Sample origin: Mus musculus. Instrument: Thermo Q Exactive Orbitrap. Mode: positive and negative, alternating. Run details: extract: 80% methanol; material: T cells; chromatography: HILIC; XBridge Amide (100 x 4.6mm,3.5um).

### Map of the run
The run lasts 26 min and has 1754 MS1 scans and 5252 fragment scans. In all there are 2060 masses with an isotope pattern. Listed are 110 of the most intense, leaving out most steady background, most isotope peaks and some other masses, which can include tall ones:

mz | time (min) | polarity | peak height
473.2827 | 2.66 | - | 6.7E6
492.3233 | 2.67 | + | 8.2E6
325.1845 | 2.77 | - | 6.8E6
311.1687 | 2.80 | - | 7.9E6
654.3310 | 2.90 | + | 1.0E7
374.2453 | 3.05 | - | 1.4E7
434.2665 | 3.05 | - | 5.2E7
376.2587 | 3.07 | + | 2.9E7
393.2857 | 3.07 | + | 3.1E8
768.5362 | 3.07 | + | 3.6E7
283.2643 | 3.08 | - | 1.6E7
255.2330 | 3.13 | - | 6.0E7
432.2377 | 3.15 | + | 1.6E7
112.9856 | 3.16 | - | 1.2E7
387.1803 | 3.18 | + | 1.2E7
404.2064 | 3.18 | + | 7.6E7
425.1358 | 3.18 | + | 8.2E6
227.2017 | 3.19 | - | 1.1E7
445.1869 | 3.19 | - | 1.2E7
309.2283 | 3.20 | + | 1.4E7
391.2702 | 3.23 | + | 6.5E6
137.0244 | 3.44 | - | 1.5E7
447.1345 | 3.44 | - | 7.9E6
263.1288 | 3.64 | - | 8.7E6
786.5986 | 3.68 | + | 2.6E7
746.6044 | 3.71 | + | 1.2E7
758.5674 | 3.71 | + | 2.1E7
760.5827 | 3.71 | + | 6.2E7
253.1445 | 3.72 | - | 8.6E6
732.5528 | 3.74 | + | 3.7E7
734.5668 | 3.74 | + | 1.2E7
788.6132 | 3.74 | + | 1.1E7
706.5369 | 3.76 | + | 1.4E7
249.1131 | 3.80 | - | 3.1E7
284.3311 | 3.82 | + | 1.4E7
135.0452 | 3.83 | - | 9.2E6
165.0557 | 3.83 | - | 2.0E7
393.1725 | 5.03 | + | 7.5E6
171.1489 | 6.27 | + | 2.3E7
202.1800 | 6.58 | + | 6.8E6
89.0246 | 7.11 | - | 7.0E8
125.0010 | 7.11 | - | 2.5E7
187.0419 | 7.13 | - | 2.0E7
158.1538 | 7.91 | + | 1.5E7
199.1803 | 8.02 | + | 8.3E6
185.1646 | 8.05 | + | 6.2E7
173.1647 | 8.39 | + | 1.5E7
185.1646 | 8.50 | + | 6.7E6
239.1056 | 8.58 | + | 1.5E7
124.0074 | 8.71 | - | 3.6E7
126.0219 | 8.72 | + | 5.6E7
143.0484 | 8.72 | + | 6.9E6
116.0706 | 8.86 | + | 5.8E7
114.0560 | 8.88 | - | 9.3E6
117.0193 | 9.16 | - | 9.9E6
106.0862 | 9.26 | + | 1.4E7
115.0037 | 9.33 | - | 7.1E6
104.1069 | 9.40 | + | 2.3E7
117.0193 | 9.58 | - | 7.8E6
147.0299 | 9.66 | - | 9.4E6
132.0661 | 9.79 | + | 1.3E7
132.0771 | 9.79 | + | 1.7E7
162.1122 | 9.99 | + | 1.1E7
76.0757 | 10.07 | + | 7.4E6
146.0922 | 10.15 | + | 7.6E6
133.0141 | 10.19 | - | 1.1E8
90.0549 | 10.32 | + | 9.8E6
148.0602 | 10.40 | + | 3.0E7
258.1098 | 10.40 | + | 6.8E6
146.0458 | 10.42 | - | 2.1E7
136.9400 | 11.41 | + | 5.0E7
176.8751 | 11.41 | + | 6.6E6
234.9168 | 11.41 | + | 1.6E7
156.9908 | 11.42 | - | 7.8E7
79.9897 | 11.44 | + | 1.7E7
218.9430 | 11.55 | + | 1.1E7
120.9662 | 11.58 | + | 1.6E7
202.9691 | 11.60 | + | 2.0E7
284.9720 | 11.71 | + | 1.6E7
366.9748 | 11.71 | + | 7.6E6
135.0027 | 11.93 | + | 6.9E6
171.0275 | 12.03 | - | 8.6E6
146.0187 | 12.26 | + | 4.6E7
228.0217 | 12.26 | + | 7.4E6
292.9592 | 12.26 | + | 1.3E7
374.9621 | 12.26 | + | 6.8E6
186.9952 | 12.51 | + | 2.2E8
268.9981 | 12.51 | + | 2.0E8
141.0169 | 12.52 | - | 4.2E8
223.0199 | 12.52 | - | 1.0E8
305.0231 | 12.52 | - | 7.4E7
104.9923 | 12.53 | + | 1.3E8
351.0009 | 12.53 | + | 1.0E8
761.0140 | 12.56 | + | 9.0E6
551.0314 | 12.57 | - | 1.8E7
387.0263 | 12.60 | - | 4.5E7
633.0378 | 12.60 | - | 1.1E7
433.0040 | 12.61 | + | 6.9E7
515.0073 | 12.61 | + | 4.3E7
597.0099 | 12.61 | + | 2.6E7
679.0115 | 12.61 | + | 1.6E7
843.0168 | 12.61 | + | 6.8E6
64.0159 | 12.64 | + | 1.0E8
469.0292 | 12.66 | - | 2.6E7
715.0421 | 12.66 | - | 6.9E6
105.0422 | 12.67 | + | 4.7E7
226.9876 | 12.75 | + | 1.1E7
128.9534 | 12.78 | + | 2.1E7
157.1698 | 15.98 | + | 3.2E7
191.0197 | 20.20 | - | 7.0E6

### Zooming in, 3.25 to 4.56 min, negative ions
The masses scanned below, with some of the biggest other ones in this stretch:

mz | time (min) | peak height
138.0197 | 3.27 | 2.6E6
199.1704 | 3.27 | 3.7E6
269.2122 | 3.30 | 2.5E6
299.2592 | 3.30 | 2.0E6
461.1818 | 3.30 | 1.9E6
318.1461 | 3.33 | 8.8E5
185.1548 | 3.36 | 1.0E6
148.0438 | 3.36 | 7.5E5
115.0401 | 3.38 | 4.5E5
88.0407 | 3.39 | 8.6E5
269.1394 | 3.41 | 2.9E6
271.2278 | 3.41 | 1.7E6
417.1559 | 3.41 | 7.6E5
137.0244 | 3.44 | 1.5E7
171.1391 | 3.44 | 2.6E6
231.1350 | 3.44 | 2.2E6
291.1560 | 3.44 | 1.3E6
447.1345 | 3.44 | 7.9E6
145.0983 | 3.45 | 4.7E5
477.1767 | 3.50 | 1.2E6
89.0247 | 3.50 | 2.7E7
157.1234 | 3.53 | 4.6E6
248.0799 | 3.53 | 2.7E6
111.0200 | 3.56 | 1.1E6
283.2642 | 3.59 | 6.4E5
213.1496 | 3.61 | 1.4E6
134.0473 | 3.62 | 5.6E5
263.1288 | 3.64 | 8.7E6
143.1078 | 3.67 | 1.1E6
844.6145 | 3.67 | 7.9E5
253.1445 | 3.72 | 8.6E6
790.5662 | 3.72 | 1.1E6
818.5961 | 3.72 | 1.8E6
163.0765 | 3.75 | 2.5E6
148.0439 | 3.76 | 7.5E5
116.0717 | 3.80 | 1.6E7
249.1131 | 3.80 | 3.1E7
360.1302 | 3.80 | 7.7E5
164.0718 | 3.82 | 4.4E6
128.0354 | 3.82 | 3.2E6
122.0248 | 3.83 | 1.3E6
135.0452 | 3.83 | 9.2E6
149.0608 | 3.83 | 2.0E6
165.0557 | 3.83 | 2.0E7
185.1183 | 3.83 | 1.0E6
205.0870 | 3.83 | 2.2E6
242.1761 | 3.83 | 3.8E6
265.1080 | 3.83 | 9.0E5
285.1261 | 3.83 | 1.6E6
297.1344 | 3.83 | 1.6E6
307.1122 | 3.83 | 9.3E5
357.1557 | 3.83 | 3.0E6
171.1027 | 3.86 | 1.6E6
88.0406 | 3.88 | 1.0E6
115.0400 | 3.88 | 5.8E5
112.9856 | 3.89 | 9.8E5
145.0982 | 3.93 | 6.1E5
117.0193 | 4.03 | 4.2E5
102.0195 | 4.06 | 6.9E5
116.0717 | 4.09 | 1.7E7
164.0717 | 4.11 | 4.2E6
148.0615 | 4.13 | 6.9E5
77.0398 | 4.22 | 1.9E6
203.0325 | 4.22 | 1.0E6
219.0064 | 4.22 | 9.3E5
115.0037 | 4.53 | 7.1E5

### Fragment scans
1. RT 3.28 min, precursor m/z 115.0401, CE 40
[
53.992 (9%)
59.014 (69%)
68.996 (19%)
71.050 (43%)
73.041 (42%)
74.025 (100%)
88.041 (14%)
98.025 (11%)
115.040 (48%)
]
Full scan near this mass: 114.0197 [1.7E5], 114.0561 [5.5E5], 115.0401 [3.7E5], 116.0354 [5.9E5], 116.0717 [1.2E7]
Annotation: Composition C5H7O3-; not identified further.

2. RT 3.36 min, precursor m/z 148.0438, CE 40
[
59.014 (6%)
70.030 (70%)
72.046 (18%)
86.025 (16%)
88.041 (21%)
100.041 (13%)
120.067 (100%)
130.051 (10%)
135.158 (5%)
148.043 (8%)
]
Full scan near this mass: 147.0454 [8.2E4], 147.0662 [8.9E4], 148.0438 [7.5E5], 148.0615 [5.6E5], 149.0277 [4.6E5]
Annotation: Composition C5H10NO2S-; not identified further. Likely class: Carboxylic acids and derivatives.
Assigned peaks:
59.014: C2H3O2- (loss of C3H7NS)
70.030: C3H4NO- (loss of C2H6OS)
72.046: C3H6NO- (loss of C2H4OS)
86.025: C3H4NO2- (loss of C2H6S)
88.041: C3H6NO2- (loss of C2H4S)
100.041: C4H6NO2- (loss of CH4S)
148.043: C5H10NO2S- (precursor)

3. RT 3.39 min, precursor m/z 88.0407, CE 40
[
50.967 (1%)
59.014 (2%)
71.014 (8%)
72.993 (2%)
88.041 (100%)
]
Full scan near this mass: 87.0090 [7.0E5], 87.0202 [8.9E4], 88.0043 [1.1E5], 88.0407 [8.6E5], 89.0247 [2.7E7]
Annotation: Ion C3H6NO2-, likely [M-H]- of C3H7NO2; structure open.
Structure candidates for C3H7NO2 [M-H]-, most likely first:
Alanine, CC(N)C(=O)O: 0.21
beta-Alanine, NCCC(=O)O: 0.07
something else: 0.72
Assigned peaks:
59.014: C2H3O2- (loss of CH3N)
71.014: C3H3O2- (loss of NH3)
88.041: C3H6NO2- (precursor)

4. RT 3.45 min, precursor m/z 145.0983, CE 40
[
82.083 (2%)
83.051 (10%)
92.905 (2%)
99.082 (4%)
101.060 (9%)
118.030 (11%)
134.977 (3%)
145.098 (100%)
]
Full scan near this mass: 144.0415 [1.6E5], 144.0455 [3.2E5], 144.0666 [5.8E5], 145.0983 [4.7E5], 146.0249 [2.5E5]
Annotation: Composition C6H13N2O2-; not identified further.

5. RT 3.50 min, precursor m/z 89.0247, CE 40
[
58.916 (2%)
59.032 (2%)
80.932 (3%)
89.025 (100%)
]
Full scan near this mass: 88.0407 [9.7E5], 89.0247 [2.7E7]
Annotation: Composition C3H5O3-; not identified further. A better scan would help confirm this.

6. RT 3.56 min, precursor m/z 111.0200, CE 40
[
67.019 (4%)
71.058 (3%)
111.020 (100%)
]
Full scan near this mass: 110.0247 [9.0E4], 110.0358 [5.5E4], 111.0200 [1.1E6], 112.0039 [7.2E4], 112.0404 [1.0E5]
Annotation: Composition C4H3N2O2-; not identified further. A better scan would help confirm this.

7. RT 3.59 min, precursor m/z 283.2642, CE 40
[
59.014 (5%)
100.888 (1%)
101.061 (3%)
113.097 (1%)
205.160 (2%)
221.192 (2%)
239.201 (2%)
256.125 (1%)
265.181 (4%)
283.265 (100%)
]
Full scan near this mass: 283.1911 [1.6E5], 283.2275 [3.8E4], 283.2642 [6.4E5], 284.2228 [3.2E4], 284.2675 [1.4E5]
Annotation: Ion C18H35O2-, likely [M-H]- of C18H36O2; structure open.
Assigned peaks:
59.014: C2H3O2-
101.061: C5H9O2- (loss of C13H26)
113.097: C7H13O- (loss of C11H22O)
221.192: C15H25O-
239.201: C15H27O2- (loss of C3H8)
283.265: C18H35O2- (precursor)

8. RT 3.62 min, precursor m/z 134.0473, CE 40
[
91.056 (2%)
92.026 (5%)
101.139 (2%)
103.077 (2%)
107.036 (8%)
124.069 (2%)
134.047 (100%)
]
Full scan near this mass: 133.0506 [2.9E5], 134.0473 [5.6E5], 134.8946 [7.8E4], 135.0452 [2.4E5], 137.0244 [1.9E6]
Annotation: Composition C5H4N5-; not identified further. A better scan would help confirm this.
Assigned peaks:
92.026: C4H2N3- (loss of CH2N2)
107.036: C4H3N4- (loss of HCN)
134.047: C5H4N5- (precursor)

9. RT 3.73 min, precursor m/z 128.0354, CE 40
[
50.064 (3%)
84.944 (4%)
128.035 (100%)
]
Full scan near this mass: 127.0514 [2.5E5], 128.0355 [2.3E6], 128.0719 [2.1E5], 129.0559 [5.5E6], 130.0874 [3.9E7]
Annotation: Tentative composition C5H6NO3-. A better scan would help confirm this.

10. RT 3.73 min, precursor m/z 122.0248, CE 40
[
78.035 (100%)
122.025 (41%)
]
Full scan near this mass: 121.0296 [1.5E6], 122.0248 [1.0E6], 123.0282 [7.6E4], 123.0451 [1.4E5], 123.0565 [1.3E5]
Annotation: Ion C6H4NO2-, likely [M-H]- of C6H5NO2; structure open.
Structure candidates for C6H5NO2 [M-H]-, most likely first:
nicotinic acid, O=C(O)c1cccnc1: 0.41
Isonicotinic acid, O=C(O)c1ccncc1: 0.06
something else: 0.53
Assigned peaks:
78.035: C5H4N- (loss of CO2)
122.025: C6H4NO2- (precursor)

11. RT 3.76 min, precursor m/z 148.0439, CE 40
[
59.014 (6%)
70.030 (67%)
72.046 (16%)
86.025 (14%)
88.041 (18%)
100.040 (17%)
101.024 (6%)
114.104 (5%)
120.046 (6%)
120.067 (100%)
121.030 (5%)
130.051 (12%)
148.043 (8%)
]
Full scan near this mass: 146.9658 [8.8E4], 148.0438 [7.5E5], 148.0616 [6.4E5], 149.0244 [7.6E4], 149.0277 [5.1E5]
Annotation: Composition C5H10NO2S-; not identified further. Likely class: Carboxylic acids and derivatives.
Assigned peaks:
59.014: C2H3O2- (loss of C3H7NS)
70.030: C3H4NO- (loss of C2H6OS)
72.046: C3H6NO- (loss of C2H4OS)
86.025: C3H4NO2- (loss of C2H6S)
88.041: C3H6NO2- (loss of C2H4S)
100.040: C4H6NO2- (loss of CH4S)
148.043: C5H10NO2S- (precursor)

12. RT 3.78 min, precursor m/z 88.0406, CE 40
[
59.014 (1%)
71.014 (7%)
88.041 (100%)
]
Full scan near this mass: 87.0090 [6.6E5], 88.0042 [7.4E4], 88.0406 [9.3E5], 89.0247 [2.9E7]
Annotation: Tentatively Alanine, CC(N)C(=O)O or a related isomer (C3H7NO2, [M-H]-). Likely class: Carboxylic acids and derivatives.
Structure candidates for C3H7NO2 [M-H]-, most likely first:
Alanine, CC(N)C(=O)O: 0.41
beta-Alanine, NCCC(=O)O: 0.06
something else: 0.53
Assigned peaks:
59.014: C2H3O2- (loss of CH3N)
71.014: C3H3O2- (loss of NH3)
88.041: C3H6NO2- (precursor)

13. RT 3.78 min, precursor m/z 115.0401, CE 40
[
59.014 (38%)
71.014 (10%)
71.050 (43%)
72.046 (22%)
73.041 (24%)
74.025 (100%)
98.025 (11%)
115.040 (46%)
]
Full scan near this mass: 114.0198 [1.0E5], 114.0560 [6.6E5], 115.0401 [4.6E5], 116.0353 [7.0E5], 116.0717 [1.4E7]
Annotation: Composition C5H7O3-; not identified further.

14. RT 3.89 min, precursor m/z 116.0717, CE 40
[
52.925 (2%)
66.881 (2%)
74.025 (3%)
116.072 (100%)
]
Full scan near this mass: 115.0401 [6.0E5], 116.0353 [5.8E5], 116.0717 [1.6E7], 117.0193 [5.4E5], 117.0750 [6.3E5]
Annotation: Tentative composition C5H10NO2-.

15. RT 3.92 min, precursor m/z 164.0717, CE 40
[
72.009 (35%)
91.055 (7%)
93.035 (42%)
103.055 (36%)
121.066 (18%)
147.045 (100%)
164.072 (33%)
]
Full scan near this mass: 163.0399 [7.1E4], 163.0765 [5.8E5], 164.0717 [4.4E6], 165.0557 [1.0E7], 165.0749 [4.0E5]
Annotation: [M-H]- of C9H11NO2: Phenylalanine, NC(Cc1ccccc1)C(=O)O, or an isomer much like it. Likely class: Carboxylic acids and derivatives.
Structure candidates for C9H11NO2 [M-H]-, most likely first:
Phenylalanine, NC(Cc1ccccc1)C(=O)O: 0.46
something else: 0.54
Assigned peaks:
72.009: C2H2NO2- (loss of C7H8)
91.055: C7H7- (loss of C2H3NO2)
93.035: C6H5O- (loss of C3H5NO)
103.055: C8H7- (loss of CH3NO2)
121.066: C8H9O- (loss of HNCO)
147.045: C9H7O2- (loss of NH3)
164.072: C9H10NO2- (precursor)

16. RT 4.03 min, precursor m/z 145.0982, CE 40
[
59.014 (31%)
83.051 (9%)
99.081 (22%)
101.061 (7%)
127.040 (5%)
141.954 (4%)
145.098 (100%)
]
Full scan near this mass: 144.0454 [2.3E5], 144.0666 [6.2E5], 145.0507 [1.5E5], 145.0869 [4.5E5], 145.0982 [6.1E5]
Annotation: Composition C6H13N2O2-; not identified further.
Assigned peaks:
59.014: C2H3O2- (loss of C4H10N2)
83.051: C5H7O- (loss of CH6N2O)
101.061: C5H9O2- (loss of CH4N2)
145.098: C6H13N2O2- (precursor)

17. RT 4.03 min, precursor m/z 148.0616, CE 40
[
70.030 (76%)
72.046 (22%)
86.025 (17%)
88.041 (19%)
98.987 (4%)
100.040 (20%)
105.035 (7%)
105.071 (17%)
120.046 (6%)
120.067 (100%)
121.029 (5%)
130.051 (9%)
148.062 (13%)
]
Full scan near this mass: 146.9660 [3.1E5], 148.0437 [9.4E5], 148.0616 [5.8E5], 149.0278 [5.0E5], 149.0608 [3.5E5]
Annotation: Composition C5H10NO4-; not identified further.
Assigned peaks:
70.030: C3H4NO- (loss of C2H6O3)
72.046: C3H6NO- (loss of C2H4O3)
86.025: C3H4NO2- (loss of C2H6O2)
88.041: C3H6NO2- (loss of C2H4O2)
100.040: C4H6NO2- (loss of CH4O2)
120.067: C4H10NO3- (loss of CO)
130.051: C5H8NO3- (loss of H2O)
148.062: C5H10NO4- (precursor)

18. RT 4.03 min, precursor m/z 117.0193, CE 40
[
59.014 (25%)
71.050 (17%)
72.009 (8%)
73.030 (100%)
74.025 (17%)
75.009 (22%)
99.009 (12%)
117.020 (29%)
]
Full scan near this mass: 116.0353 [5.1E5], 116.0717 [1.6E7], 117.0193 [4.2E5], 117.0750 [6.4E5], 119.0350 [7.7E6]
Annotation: Composition C4H5O4-; not identified further.
Assigned peaks:
59.014: C2H3O2- (loss of C2H2O2)
73.030: C3H5O2- (loss of CO2)
75.009: C2H3O3- (loss of C2H2O)
99.009: C4H3O3- (loss of H2O)
117.020: C4H5O4- (precursor)

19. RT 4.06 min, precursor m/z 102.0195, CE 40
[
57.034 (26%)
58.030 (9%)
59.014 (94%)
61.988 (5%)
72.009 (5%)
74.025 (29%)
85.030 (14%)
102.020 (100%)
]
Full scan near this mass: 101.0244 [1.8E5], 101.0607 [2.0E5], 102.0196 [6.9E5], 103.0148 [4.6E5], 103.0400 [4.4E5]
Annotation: Ion C3H4NO3-, likely [M-H]- of C3H5NO3; structure open.
Structure candidates for C3H5NO3 [M-H]-, most likely first:
N-formyl-N-hydroxyacetamide, CC(=O)N(O)C=O: 0.15
N-formylglycine, O=CNCC(=O)O: 0.09
3-hydroxy-2-oxopropanamide, NC(=O)C(=O)CO (in silico): 0.03
something else: 0.73
Assigned peaks:
58.030: C2H4NO- (loss of CO2)
59.014: C2H3O2- (loss of HNCO)
72.009: C2H2NO2- (loss of CH2O)
74.025: C2H4NO2- (loss of CO)
102.020: C3H4NO3- (precursor)

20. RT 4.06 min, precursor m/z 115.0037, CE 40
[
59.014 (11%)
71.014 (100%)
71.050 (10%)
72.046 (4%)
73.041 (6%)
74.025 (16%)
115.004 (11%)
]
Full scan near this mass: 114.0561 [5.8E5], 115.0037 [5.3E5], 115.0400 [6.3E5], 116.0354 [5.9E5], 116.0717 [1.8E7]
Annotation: Ion C4H3O4-, likely [M-H]- of C4H4O4; structure open.
Structure candidates for C4H4O4 [M-H]-, most likely first:
Fumaric acid, O=C(O)C=CC(=O)O: 0.40
something else: 0.60
Assigned peaks:
59.014: C2H3O2- (loss of C2O2)
71.014: C3H3O2- (loss of CO2)
115.004: C4H3O4- (precursor)

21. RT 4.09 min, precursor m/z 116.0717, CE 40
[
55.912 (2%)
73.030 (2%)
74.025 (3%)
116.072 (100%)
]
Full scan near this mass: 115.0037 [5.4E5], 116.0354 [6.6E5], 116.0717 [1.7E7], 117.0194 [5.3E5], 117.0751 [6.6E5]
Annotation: Composition C5H10NO2-; not identified further.
Assigned peaks:
73.030: C3H5O2- (loss of C2H5N)
74.025: C2H4NO2- (loss of C3H6)
116.072: C5H10NO2- (precursor)

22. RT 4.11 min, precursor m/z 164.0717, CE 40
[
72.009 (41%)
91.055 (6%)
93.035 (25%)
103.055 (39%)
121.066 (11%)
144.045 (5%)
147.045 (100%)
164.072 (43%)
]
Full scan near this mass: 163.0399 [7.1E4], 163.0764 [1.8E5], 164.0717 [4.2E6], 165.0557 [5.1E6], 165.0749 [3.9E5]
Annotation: [M-H]- of C9H11NO2: Phenylalanine, NC(Cc1ccccc1)C(=O)O, or an isomer much like it. Likely class: Carboxylic acids and derivatives.
Structure candidates for C9H11NO2 [M-H]-, most likely first:
Phenylalanine, NC(Cc1ccccc1)C(=O)O: 0.47
something else: 0.53
Assigned peaks:
72.009: C2H2NO2- (loss of C7H8)
91.055: C7H7- (loss of C2H3NO2)
93.035: C6H5O- (loss of C3H5NO)
103.055: C8H7- (loss of CH3NO2)
121.066: C8H9O- (loss of HNCO)
147.045: C9H7O2- (loss of NH3)
164.072: C9H10NO2- (precursor)

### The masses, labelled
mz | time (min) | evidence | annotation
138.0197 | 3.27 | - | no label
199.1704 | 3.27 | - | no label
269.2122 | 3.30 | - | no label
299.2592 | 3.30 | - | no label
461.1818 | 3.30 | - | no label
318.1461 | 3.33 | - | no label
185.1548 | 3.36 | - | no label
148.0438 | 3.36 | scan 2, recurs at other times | C5H10NO2S- (perhaps background, or a peak's tail)
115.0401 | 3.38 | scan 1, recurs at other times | probably C5H7O3- (perhaps background, or a peak's tail)
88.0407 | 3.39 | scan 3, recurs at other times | probably C3H7NO2 [M-H]- (perhaps background, or a peak's tail)
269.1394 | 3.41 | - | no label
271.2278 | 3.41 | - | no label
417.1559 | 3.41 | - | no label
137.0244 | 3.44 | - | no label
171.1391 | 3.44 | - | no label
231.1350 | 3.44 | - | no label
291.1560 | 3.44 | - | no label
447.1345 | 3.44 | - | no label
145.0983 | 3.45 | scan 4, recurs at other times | probably C6H13N2O2- (perhaps background, or a peak's tail)
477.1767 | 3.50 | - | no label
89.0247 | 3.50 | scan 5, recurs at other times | probably C3H5O3- (perhaps background, or a peak's tail)
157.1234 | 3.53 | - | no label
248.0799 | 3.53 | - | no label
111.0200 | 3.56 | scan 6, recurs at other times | probably C4H3N2O2- (perhaps background, or a peak's tail)
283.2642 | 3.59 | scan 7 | probably C18H36O2 [M-H]-
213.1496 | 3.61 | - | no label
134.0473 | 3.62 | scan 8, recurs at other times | probably C5H4N5- (perhaps background, or a peak's tail)
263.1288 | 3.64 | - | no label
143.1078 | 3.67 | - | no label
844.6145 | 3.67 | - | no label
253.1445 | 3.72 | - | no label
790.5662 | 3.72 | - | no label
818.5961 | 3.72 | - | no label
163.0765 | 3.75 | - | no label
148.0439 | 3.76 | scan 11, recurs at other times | C5H10NO2S- (perhaps background, or a peak's tail)
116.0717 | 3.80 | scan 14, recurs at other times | tentatively C5H10NO2- (perhaps background, or a peak's tail)
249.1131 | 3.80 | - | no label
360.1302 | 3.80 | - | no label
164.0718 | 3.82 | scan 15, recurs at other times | Phenylalanine or an isomer, C9H11NO2 [M-H]- (perhaps background, or a peak's tail)
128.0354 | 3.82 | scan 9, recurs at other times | tentatively C5H6NO3- (perhaps background, or a peak's tail)
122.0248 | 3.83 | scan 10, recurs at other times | probably C6H5NO2 [M-H]- (perhaps background, or a peak's tail)
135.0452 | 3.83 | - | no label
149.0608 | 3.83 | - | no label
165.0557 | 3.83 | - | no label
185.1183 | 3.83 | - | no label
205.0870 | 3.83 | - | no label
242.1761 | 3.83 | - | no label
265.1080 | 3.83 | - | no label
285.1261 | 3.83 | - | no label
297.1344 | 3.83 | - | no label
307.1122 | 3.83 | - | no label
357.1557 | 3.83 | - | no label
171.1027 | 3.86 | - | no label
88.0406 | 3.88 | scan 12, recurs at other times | tentatively Alanine or an isomer, C3H7NO2 [M-H]- (perhaps background, or a peak's tail)
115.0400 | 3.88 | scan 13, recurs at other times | probably C5H7O3- (perhaps background, or a peak's tail)
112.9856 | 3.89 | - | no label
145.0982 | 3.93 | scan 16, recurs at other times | C6H13N2O2- (perhaps background, or a peak's tail)
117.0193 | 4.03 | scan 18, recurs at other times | C4H5O4- (perhaps background, or a peak's tail)
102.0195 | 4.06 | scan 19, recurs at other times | probably C3H5NO3 [M-H]- (perhaps background, or a peak's tail)
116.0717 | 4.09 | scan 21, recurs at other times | C5H10NO2- (perhaps background, or a peak's tail)
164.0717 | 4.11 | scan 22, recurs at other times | Phenylalanine or an isomer, C9H11NO2 [M-H]- (perhaps background, or a peak's tail)
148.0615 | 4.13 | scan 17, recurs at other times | C5H10NO4- (perhaps background, or a peak's tail)
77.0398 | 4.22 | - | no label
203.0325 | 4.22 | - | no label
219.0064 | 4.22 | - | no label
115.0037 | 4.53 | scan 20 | probably C4H4O4 [M-H]-